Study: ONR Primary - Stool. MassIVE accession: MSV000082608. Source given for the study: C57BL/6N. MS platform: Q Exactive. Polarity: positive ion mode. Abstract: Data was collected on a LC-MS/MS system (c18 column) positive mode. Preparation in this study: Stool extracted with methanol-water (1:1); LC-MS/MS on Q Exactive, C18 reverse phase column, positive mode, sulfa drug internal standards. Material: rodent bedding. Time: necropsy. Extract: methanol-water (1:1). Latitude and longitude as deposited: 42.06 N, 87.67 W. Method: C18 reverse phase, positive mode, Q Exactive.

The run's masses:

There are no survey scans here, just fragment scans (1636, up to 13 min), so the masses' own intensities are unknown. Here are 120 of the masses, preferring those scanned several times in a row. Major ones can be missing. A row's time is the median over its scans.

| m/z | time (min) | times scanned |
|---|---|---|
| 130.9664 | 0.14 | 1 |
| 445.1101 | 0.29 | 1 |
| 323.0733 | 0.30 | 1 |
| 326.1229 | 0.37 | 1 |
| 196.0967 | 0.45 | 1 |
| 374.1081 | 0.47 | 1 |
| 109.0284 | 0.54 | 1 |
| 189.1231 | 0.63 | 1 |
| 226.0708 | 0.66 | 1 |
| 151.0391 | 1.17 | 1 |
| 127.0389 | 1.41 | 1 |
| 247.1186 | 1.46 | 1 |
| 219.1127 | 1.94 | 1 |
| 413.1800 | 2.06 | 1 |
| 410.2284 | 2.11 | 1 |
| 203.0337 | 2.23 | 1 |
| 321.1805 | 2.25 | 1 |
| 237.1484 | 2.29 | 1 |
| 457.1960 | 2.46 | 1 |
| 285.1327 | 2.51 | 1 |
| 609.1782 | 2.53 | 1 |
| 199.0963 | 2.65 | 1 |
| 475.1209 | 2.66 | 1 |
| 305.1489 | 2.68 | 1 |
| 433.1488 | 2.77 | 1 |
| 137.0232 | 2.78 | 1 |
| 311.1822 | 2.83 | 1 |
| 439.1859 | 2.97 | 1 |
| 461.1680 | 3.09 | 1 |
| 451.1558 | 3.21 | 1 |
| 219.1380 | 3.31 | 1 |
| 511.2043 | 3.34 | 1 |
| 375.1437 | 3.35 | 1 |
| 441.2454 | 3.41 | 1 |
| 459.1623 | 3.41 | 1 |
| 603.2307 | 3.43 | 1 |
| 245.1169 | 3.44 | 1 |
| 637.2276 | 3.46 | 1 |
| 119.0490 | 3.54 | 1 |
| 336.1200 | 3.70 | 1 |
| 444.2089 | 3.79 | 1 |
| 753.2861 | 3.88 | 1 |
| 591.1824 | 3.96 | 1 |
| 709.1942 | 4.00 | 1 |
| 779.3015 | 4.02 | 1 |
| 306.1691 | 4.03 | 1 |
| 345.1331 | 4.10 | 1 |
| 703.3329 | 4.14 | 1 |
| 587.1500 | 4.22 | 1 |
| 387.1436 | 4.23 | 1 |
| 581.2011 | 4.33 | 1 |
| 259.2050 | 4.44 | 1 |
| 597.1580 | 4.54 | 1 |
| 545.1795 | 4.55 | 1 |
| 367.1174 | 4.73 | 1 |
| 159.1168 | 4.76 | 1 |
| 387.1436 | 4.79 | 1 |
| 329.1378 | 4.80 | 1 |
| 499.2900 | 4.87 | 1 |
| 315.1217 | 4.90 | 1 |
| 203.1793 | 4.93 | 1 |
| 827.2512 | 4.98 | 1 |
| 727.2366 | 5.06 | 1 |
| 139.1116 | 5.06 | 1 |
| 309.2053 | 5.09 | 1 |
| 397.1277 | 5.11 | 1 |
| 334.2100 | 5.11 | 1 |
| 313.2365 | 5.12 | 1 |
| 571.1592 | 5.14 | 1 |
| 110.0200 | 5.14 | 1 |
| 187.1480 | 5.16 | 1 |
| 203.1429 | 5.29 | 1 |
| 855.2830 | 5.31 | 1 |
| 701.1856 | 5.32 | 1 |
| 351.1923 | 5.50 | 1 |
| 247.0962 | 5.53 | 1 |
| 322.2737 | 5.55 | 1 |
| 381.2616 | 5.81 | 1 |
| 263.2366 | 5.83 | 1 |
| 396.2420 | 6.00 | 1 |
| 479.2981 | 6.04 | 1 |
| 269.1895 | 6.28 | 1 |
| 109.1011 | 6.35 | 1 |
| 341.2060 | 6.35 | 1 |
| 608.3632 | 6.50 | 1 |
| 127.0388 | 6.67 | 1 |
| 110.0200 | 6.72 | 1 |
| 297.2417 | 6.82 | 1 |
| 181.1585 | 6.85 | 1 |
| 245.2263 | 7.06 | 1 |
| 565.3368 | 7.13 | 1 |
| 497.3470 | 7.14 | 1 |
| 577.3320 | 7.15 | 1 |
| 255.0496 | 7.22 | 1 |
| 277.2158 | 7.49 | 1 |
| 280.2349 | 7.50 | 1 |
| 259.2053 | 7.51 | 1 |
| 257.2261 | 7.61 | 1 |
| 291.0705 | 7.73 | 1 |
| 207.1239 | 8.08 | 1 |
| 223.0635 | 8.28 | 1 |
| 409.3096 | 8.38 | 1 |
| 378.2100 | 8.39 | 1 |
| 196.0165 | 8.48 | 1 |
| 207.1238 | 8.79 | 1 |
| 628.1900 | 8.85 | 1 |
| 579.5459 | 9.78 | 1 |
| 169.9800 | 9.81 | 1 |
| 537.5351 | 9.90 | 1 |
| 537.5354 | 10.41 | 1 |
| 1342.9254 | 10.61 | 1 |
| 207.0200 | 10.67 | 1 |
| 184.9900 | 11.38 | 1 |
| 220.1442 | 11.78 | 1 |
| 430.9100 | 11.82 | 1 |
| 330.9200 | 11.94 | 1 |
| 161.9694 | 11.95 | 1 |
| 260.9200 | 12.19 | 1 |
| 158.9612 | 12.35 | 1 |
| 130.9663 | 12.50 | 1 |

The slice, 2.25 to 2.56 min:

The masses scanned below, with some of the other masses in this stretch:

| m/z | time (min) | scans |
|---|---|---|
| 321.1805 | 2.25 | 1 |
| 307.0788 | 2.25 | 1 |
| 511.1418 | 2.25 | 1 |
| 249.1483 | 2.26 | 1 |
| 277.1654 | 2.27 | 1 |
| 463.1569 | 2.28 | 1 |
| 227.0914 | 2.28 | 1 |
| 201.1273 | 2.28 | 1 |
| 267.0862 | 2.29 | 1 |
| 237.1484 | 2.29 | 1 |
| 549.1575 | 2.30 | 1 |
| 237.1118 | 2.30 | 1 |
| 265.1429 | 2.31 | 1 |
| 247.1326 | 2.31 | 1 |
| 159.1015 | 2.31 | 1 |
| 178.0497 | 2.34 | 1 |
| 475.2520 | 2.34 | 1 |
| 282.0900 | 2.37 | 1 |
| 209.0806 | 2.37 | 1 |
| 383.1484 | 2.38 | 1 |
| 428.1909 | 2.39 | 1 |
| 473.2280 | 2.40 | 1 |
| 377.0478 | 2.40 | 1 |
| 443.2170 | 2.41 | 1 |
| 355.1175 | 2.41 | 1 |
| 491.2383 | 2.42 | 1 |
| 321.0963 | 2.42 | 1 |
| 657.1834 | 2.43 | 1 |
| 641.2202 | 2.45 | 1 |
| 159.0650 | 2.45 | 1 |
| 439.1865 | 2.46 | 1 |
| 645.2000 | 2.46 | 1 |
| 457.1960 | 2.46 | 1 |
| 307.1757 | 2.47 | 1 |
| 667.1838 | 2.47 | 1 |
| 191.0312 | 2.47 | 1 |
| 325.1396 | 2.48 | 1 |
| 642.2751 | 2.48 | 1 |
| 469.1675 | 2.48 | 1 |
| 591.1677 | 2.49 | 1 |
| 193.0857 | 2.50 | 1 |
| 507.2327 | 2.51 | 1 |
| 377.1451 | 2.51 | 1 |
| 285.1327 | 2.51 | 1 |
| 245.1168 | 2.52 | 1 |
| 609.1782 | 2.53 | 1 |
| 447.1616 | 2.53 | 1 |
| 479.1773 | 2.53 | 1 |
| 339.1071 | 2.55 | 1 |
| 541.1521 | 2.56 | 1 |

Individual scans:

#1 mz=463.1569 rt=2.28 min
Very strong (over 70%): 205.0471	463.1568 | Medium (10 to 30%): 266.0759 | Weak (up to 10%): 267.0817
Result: [M+Na]+ of C21H28O10; best candidate, uncertain: COc1cc(C(O)C(CO)Oc2c(OC)cc(C(O)C(O)CO)cc2OC)ccc1O.
Ranked candidates for C21H28O10 [M+Na]+: COc1cc(C(O)C(CO)Oc2c(OC)cc(C(O)C(O)CO)cc2OC)ccc1O: 0.60; something else: 0.40
Fragment ions: 463.1568 C21H28NaO10+ (precursor); 266.0759 C11H15NaO6+•; 205.0471 C9H10NaO4+

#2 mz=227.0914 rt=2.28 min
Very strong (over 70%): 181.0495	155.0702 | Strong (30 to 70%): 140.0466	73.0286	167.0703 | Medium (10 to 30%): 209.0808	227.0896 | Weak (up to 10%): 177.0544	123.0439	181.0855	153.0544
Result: [M+H]+ of C11H14O5, probably COc1cc(C(=O)CCO)cc(OC)c1O. Likely class: Organooxygen compounds.
Ranked candidates for C11H14O5 [M+H]+: COc1cc(C(=O)CCO)cc(OC)c1O: 0.73; something else: 0.27
Fragment ions: 227.0896 C11H15O5+ (precursor); 209.0808 C11H13O4+ loss of H2O; 181.0855 C10H13O3+ loss of CH2O2; 181.0495 C9H9O4+ loss of C2H6O; 177.0544 C10H9O3+; 167.0703 C9H11O3+ loss of C2H4O2; 155.0702 C8H11O3+ from *c1cc(OC)c(O)c(OC)c1; 153.0544 C8H9O3+ from *c1cc(OC)c(O)c(OC)c1; 140.0466 C7H8O3+•; 123.0439 C7H7O2+; 73.0286 C3H5O2+

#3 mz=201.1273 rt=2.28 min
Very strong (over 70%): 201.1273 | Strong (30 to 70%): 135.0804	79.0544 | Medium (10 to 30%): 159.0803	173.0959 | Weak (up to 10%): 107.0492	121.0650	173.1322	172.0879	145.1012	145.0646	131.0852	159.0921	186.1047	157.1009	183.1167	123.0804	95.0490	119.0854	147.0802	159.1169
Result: Composition C14H17O+; not identified further.
Fragment ions: 201.1273 C14H17O+ (precursor); 183.1167 C14H15+ loss of H2O; 173.1322 C13H17+ loss of CO; 173.0959 C12H13O+ loss of C2H4; 159.1169 C12H15+ loss of C2H2O; 159.0803 C11H11O+ loss of C3H6; 157.1009 C12H13+ loss of C2H4O; 147.0802 C10H11O+ loss of C4H6; 145.1012 C11H13+ loss of C3H4O; 145.0646 C10H9O+ loss of C4H8; 135.0804 C9H11O+ loss of C5H6; 131.0852 C10H11+ loss of C4H6O; 123.0804 C8H11O+ loss of C6H6; 121.0650 C8H9O+ loss of C6H8; 119.0854 C9H11+ loss of C5H6O; 107.0492 C7H7O+ loss of C7H10; 95.0490 C6H7O+; 79.0544 C6H7+

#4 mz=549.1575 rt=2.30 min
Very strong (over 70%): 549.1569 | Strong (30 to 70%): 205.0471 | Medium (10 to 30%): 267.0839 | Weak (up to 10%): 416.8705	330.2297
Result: Ion formula probably C24H30NaO13+.
Fragment ions: 549.1569 C24H30NaO13+ (precursor); 267.0839 C11H16NaO6+; 205.0471 C9H10NaO4+

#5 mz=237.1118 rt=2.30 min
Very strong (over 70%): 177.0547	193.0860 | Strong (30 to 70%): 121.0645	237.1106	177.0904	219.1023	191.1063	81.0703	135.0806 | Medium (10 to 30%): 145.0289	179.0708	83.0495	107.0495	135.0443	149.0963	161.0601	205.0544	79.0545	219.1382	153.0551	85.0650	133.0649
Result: Composition C13H17O4+; not identified further.
Fragment ions: 237.1106 C13H17O4+ (precursor); 219.1023 C13H15O3+ loss of H2O; 193.0860 C11H13O3+ loss of C2H4O; 191.1063 C12H15O2+ loss of CH2O2; 179.0708 C10H11O3+ loss of C3H6O; 177.0904 C11H13O2+ loss of C2H4O2; 177.0547 C10H9O3+ loss of C3H8O; 161.0601 C10H9O2+ loss of C3H8O2; 153.0551 C8H9O3+ loss of C5H8O; 149.0963 C10H13O+ loss of C3H4O3; 135.0806 C9H11O+; 135.0443 C8H7O2+; 133.0649 C9H9O+; 121.0645 C8H9O+; 107.0495 C7H7O+; 85.0650 C5H9O+; 83.0495 C5H7O+; 81.0703 C6H9+; 79.0545 C6H7+

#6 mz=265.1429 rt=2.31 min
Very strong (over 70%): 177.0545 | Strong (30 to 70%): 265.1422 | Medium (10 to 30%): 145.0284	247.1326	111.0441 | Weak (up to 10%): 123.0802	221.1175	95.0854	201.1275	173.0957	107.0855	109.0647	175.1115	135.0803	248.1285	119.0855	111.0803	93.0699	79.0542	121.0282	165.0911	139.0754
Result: Composition C15H21O4+; not identified further.
Fragment ions: 265.1422 C15H21O4+ (precursor); 247.1326 C15H19O3+ loss of H2O; 221.1175 C13H17O3+ loss of C2H4O; 201.1275 C14H17O+ loss of CH2O2 + H2O; 177.0545 C10H9O3+ loss of C5H12O; 175.1115 C12H15O+ loss of C3H6O3; 173.0957 C12H13O+ loss of C3H8O3; 165.0911 C10H13O2+; 145.0284 C9H5O2+; 139.0754 C8H11O2+; 135.0803 C9H11O+; 123.0802 C8H11O+; 121.0282 C7H5O2+; 119.0855 C9H11+; 111.0803 C7H11O+; 111.0441 C6H7O2+; 109.0647 C7H9O+; 107.0855 C8H11+; 95.0854 C7H11+; 93.0699 C7H9+; 79.0542 C6H7+

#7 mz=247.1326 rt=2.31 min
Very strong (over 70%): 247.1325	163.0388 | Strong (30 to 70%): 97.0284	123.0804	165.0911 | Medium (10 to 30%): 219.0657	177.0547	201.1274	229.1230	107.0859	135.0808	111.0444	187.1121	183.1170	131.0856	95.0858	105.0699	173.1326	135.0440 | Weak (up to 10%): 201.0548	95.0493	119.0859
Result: Precursor ion composition C15H19O3+; no structure assigned.
Fragment ions: 247.1325 C15H19O3+ (precursor); 229.1230 C15H17O2+ loss of H2O; 201.1274 C14H17O+ loss of CH2O2; 187.1121 C13H15O+ loss of C2H4O2; 183.1170 C14H15+ loss of CH2O2 + H2O; 177.0547 C10H9O3+ loss of C5H10; 173.1326 C13H17+ loss of C2H2O3; 165.0911 C10H13O2+ loss of C5H6O; 163.0388 C9H7O3+ loss of C6H12; 135.0808 C9H11O+; 135.0440 C8H7O2+; 131.0856 C10H11+; 123.0804 C8H11O+; 119.0859 C9H11+; 111.0444 C6H7O2+; 107.0859 C8H11+; 105.0699 C8H9+; 97.0284 C5H5O2+; 95.0858 C7H11+; 95.0493 C6H7O+

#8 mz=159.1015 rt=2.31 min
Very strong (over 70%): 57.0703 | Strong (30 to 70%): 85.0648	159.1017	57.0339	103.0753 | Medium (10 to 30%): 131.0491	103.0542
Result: Composition C8H15O3+; not identified further.
Ranked candidates: 3-oxopropyl 3-methylbutanoate, CC(C)CC(=O)OCCC=O as [M+H]+: 0.07; pentanoic acid 2,3-dihydroxy-propyl ester, CCCCC(=O)OCC(O)CO as [M+H-H2O]+: 0.04; 1,3-dihydroxypropan-2-yl 3-methylbutanoate, CC(C)CC(=O)OC(CO)CO as [M+H-H2O]+: 0.03; something else: 0.86
Fragment ions: 159.1017 C8H15O3+ (precursor); 103.0753 C5H11O2+ loss of C3H4O; 85.0648 C5H9O+ loss of C3H6O2; 57.0703 C4H9+; 57.0339 C3H5O+

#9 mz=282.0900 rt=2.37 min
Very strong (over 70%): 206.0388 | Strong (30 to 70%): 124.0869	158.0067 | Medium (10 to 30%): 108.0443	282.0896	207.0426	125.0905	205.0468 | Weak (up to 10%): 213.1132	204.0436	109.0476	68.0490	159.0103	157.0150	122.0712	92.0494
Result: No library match. Formula: undetermined. By mass alone: 124.0869 C6H10N3+, 108.0443 C6H6NO+, 68.0490 C4H6N+.

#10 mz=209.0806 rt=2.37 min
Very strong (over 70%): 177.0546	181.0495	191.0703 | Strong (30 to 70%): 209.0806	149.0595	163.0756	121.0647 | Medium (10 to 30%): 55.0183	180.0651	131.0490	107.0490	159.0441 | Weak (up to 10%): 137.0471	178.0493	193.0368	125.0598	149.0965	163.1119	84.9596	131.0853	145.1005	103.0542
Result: Composition C11H13O4+; not identified further.
Fragment ions: 209.0806 C11H13O4+ (precursor); 191.0703 C11H11O3+ loss of H2O; 181.0495 C9H9O4+ loss of C2H4; 177.0546 C10H9O3+ loss of CH4O; 163.0756 C10H11O2+ loss of CH2O2; 159.0441 C10H7O2+; 149.0595 C9H9O2+ loss of C2H4O2; 131.0853 C10H11+ loss of CH2O4; 131.0490 C9H7O+ loss of C2H6O3; 125.0598 C7H9O2+ loss of C4H4O2; 121.0647 C8H9O+ loss of C3H4O3; 107.0490 C7H7O+; 103.0542 C8H7+; 55.0183 C3H3O+

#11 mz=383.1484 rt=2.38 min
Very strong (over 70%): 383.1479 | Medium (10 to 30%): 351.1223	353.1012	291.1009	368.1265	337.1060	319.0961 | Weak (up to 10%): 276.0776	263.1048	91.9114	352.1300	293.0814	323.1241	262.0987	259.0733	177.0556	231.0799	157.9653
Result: Composition C22H23O6+; not identified further.
Fragment ions: 383.1479 C22H23O6+ (precursor); 368.1265 C21H20O6+•; 353.1012 C20H17O6+ loss of C2H6; 352.1300 C21H20O5+•; 351.1223 C21H19O5+ loss of CH4O; 337.1060 C20H17O5+ loss of C2H6O; 319.0961 C20H15O4+; 293.0814 C18H13O4+ loss of C4H10O2; 291.1009 C19H15O3+ loss of C3H8O3; 276.0776 C18H12O3+•; 262.0987 C18H14O2+•; 231.0799 C17H11O+

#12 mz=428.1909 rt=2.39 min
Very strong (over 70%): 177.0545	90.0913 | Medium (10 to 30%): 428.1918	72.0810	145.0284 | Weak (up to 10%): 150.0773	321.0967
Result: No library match. Formula: undetermined. By mass alone: 150.0773 C6H8N5+, 90.0913 C4H12NO+, 72.0810 C4H10N+.

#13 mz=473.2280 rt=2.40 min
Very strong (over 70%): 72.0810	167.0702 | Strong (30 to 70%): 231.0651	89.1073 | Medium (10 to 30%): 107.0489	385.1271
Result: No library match. Ranked ion formulas (unconfirmed): C25H33N2O7+, score 0.72. Under C25H33N2O7+: fragment formulas: 385.1271 C21H21O7+, 231.0651 C13H11O4+, 167.0702 C9H11O3+, 107.0489 C7H7O+, 89.1073 C4H13N2+, 72.0810 C4H10N+.

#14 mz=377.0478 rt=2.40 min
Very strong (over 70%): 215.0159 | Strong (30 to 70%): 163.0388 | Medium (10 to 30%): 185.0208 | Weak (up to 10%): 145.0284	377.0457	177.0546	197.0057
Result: Likely formula C15H14O10 ([M+Na]+, ion C15H14NaO10+).
Ranked candidates for C15H14O10 [M+Na]+: 2-caffeoylisocitric acid, O=C(O)CC(C(=O)O)C(OC(=O)C=Cc1ccc(O)c(O)c1)C(=O)O: 0.13; O=C(C=Cc1ccc(O)c(O)c1)OC1C(O)C(=O)OC1C(O)C(=O)O: 0.07; something else: 0.80
Fragment ions: 377.0457 C15H14NaO10+ (precursor); 215.0159 C6H8NaO7+; 197.0057 C6H6NaO6+; 185.0208 C9H6NaO3+; 177.0546 C10H9O3+; 163.0388 C9H7O3+; 145.0284 C9H5O2+

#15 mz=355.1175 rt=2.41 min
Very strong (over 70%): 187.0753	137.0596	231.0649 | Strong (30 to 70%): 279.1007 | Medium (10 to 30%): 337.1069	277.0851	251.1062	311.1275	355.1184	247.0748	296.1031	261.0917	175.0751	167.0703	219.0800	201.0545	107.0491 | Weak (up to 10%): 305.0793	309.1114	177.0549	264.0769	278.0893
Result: Composition C20H19O6+; not identified further.
Fragment ions: 355.1184 C20H19O6+ (precursor); 337.1069 C20H17O5+ loss of H2O; 311.1275 C19H19O4+ loss of CO2; 309.1114 C19H17O4+ loss of CH2O2; 296.1031 C18H16O4+•; 279.1007 C18H15O3+ loss of C2H4O3; 277.0851 C18H13O3+ loss of C2H6O3; 261.0917 C18H13O2+ loss of C2H6O4; 251.1062 C17H15O2+; 247.0748 C17H11O2+; 231.0649 C13H11O4+; 219.0800 C16H11O+; 201.0545 C12H9O3+; 187.0753 C12H11O2+; 177.0549 C10H9O3+; 175.0751 C11H11O2+; 167.0703 C9H11O3+; 137.0596 C8H9O2+; 107.0491 C7H7O+

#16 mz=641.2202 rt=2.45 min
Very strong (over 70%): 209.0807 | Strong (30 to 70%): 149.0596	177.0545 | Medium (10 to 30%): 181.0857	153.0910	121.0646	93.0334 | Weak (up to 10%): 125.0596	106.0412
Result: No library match. Ranked ion formulas (unconfirmed): C26H42O16P+, score 0.49; C31H38NaO13+, score 0.33; C33H37O13+, score 0.11. By mass alone: 125.0596 C7H9O2+, 121.0646 C8H9O+, 93.0334 C6H5O+.

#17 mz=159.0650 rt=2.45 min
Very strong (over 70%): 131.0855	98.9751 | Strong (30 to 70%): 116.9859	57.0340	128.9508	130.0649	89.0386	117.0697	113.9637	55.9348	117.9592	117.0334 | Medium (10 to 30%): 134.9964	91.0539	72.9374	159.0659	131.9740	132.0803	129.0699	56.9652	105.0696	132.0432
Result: Ion formula probably C7H11O4+.

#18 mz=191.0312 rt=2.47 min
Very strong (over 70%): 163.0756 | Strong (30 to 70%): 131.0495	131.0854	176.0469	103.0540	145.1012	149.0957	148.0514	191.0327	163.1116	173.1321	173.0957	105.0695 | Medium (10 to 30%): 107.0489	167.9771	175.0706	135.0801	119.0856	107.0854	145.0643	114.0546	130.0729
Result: Ion formula probably C8H8NaO4+. Another ion of the same compound would help confirm this. Some main peaks are unassigned, so the spectrum may be mixed.

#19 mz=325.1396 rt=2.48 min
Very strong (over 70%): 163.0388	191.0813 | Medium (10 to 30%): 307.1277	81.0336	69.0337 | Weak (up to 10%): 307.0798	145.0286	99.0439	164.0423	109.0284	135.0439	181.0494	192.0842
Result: [M+H]+ of C15H20N2O6, probably Quinoxalinedione + 2Methyl +, Cc1cc2[nH]c(=O)c(=O)n(CC(O)C(O)C(O)CO)c2cc1C.
Ranked candidates for C15H20N2O6 [M+H]+: Quinoxalinedione + 2Methyl +, Cc1cc2[nH]c(=O)c(=O)n(CC(O)C(O)C(O)CO)c2cc1C: 0.76; something else: 0.24
Fragment ions: 307.1277 C15H19N2O5+ loss of H2O; 191.0813 C10H11N2O2+ from *n1c(=O)c(=O)[nH]c2cc(C)c(C)cc21; 181.0494 C9H9O4+; 163.0388 C9H7O3+; 145.0286 C9H5O2+; 135.0439 C8H7O2+; 109.0284 C6H5O2+; 99.0439 C5H7O2+; 81.0336 C5H5O+; 69.0337 C4H5O+

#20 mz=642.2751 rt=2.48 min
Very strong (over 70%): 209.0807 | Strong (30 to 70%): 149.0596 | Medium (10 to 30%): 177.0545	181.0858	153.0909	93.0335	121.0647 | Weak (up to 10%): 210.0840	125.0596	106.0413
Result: Likely formula C30H40O14 ([M+NH4]+, ion C30H44NO14+).
Fragment ions: 209.0807 C11H13O4+; 181.0858 C10H13O3+; 177.0545 C10H9O3+; 153.0909 C9H13O2+; 149.0596 C9H9O2+; 125.0596 C7H9O2+; 121.0647 C8H9O+; 93.0335 C6H5O+

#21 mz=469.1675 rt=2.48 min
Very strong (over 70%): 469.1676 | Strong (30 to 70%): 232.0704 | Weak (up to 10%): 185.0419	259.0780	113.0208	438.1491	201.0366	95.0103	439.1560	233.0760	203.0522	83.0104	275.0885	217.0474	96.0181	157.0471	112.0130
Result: Tentatively COc1cc(C=CCO)cc(OC)c1OC(CO)COC1OC(CO)C(O)C(O)C1O or a related isomer (C20H30O11, [M+Na]+). Likely class: Organooxygen compounds.
Fragment ions: 469.1676 C20H30NaO11+ (precursor); 439.1560 C19H28NaO10+ loss of CH2O; 438.1491 C19H27NaO10+•; 275.0885 C13H16NaO5+; 259.0780 C9H16NaO7+; 232.0704 C11H13NaO4+•; 217.0474 C10H10NaO4+; 203.0522 C6H12NaO6+; 201.0366 C6H10NaO6+; 185.0419 C6H10NaO5+; 157.0471 C5H10NaO4+; 113.0208 C3H6NaO3+; 95.0103 C3H4NaO2+; 83.0104 C2H4NaO2+

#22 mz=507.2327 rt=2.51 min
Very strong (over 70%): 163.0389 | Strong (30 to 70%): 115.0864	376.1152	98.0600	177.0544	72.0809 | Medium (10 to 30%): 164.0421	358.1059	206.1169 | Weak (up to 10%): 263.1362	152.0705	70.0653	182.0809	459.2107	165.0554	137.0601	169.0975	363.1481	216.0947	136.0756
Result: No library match. Formula: undetermined. By mass alone: 152.0705 C8H10NO2+, 137.0601 C8H9O2+, 115.0864 C5H11N2O+, 98.0600 C5H8NO+, 72.0809 C4H10N+, 70.0653 C4H8N+.

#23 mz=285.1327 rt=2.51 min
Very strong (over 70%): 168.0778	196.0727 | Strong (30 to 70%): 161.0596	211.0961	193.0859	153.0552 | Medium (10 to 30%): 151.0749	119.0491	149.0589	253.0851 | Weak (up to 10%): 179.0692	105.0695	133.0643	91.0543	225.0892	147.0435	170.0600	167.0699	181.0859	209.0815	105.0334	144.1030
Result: Likely formula C14H20O6 ([M+H]+, ion C14H21O6+).
Fragment ions: 211.0961 C11H15O4+ loss of C3H6O2; 209.0815 C11H13O4+ loss of C3H8O2; 196.0727 C10H12O4+•; 193.0859 C11H13O3+ loss of C3H8O3; 181.0859 C10H13O3+; 179.0692 C10H11O3+; 168.0778 C9H12O3+•; 167.0699 C9H11O3+; 153.0552 C8H9O3+; 151.0749 C9H11O2+; 149.0589 C9H9O2+; 147.0435 C9H7O2+; 133.0643 C9H9O+; 119.0491 C8H7O+; 105.0695 C8H9+; 105.0334 C7H5O+; 91.0543 C7H7+

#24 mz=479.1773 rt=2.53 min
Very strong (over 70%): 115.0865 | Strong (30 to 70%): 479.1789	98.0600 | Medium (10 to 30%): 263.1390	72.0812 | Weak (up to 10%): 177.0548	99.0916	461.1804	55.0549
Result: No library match. Ranked ion formulas (unconfirmed): C21H27N4O9+, score 0.10. By mass alone: 115.0865 C5H11N2O+, 99.0916 C5H11N2+, 98.0600 C5H8NO+, 72.0812 C4H10N+.

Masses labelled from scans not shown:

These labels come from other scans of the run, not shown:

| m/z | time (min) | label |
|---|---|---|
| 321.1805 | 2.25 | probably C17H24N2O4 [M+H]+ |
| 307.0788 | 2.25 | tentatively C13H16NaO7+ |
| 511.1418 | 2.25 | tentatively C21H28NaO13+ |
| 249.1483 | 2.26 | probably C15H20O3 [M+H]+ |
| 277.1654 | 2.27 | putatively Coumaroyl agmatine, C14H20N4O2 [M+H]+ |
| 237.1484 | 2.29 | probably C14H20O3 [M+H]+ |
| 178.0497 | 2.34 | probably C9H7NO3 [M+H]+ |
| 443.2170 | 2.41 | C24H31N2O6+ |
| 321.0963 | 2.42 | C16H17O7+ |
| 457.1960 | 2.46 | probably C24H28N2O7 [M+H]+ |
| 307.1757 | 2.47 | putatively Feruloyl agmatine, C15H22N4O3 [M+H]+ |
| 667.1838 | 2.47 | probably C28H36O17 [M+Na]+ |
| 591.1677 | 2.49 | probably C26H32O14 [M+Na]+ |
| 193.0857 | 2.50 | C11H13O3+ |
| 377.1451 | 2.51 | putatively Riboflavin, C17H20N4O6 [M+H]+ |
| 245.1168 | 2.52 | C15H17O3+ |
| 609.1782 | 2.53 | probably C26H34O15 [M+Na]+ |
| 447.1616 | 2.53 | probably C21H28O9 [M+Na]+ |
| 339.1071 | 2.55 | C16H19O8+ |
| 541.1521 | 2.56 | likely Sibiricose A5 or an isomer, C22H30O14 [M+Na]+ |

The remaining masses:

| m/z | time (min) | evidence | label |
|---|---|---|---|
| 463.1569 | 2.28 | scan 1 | tentatively COc1cc(C(O)C(CO)Oc2c(OC)cc(C(O)C(O)CO)cc2OC)ccc1O, C21H28O10 [M+Na]+ |
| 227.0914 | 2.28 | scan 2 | likely COc1cc(C(=O)CCO)cc(OC)c1O, C11H14O5 [M+H]+ |
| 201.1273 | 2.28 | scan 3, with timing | probably [M+H-2H2O]+ of the molecule that gives 237.1484 (C14H20O3) |
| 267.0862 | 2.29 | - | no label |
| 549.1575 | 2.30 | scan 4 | tentatively C24H30NaO13+ |
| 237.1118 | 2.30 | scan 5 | C13H17O4+ |
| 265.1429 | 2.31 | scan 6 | C15H21O4+ |
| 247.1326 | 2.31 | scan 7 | C15H19O3+ |
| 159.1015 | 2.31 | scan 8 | C8H15O3+ |
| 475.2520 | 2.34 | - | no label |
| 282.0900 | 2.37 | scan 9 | no label |
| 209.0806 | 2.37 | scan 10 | C11H13O4+ |
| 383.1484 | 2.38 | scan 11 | C22H23O6+ |
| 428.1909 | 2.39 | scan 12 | no label |
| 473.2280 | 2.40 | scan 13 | no label |
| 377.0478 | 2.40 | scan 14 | probably C15H14O10 [M+Na]+ |
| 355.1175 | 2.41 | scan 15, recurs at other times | C20H19O6+ (perhaps background, or a peak's tail) |
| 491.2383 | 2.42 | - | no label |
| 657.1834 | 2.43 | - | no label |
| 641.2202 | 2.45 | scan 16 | no label |
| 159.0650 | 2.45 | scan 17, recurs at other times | tentatively C7H11O4+ (perhaps background, or a peak's tail) |
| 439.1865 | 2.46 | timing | probably [M+H-H2O]+ of the molecule that gives 457.1960 (C24H28N2O7) |
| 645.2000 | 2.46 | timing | probably [M+H]+ of the molecule that gives 667.1838 (C28H36O17) |
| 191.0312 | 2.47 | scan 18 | tentatively C8H8NaO4+ (the spectrum may be mixed) |
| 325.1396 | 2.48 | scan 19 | likely Quinoxalinedione + 2Methyl +, C15H20N2O6 [M+H]+ |
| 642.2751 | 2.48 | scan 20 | probably C30H40O14 [M+NH4]+ |
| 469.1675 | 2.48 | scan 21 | tentatively COc1cc(C=CCO)cc(OC)c1OC(CO)COC1OC(CO)C(O)C(O)C1O or an isomer, C20H30O11 [M+Na]+ |
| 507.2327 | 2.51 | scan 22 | no label |
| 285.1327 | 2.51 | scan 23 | probably C14H20O6 [M+H]+ |
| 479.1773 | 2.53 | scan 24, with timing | probably [M+Na]+ of the molecule that gives 457.1960 (C24H28N2O7) |

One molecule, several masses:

- At 2.29 min, 2 masses probably come from one molecule, C14H20O3: 237.1484 [M+H]+ and 201.1273 [M+H-2H2O]+.
- At 2.46 min, 3 masses probably come from one molecule, C24H28N2O7: 457.1960 [M+H]+, 479.1773 [M+Na]+ and 439.1865 [M+H-H2O]+.
- At 2.47 min, 2 masses probably come from one molecule, C28H36O17: 667.1838 [M+Na]+ and 645.2000 [M+H]+.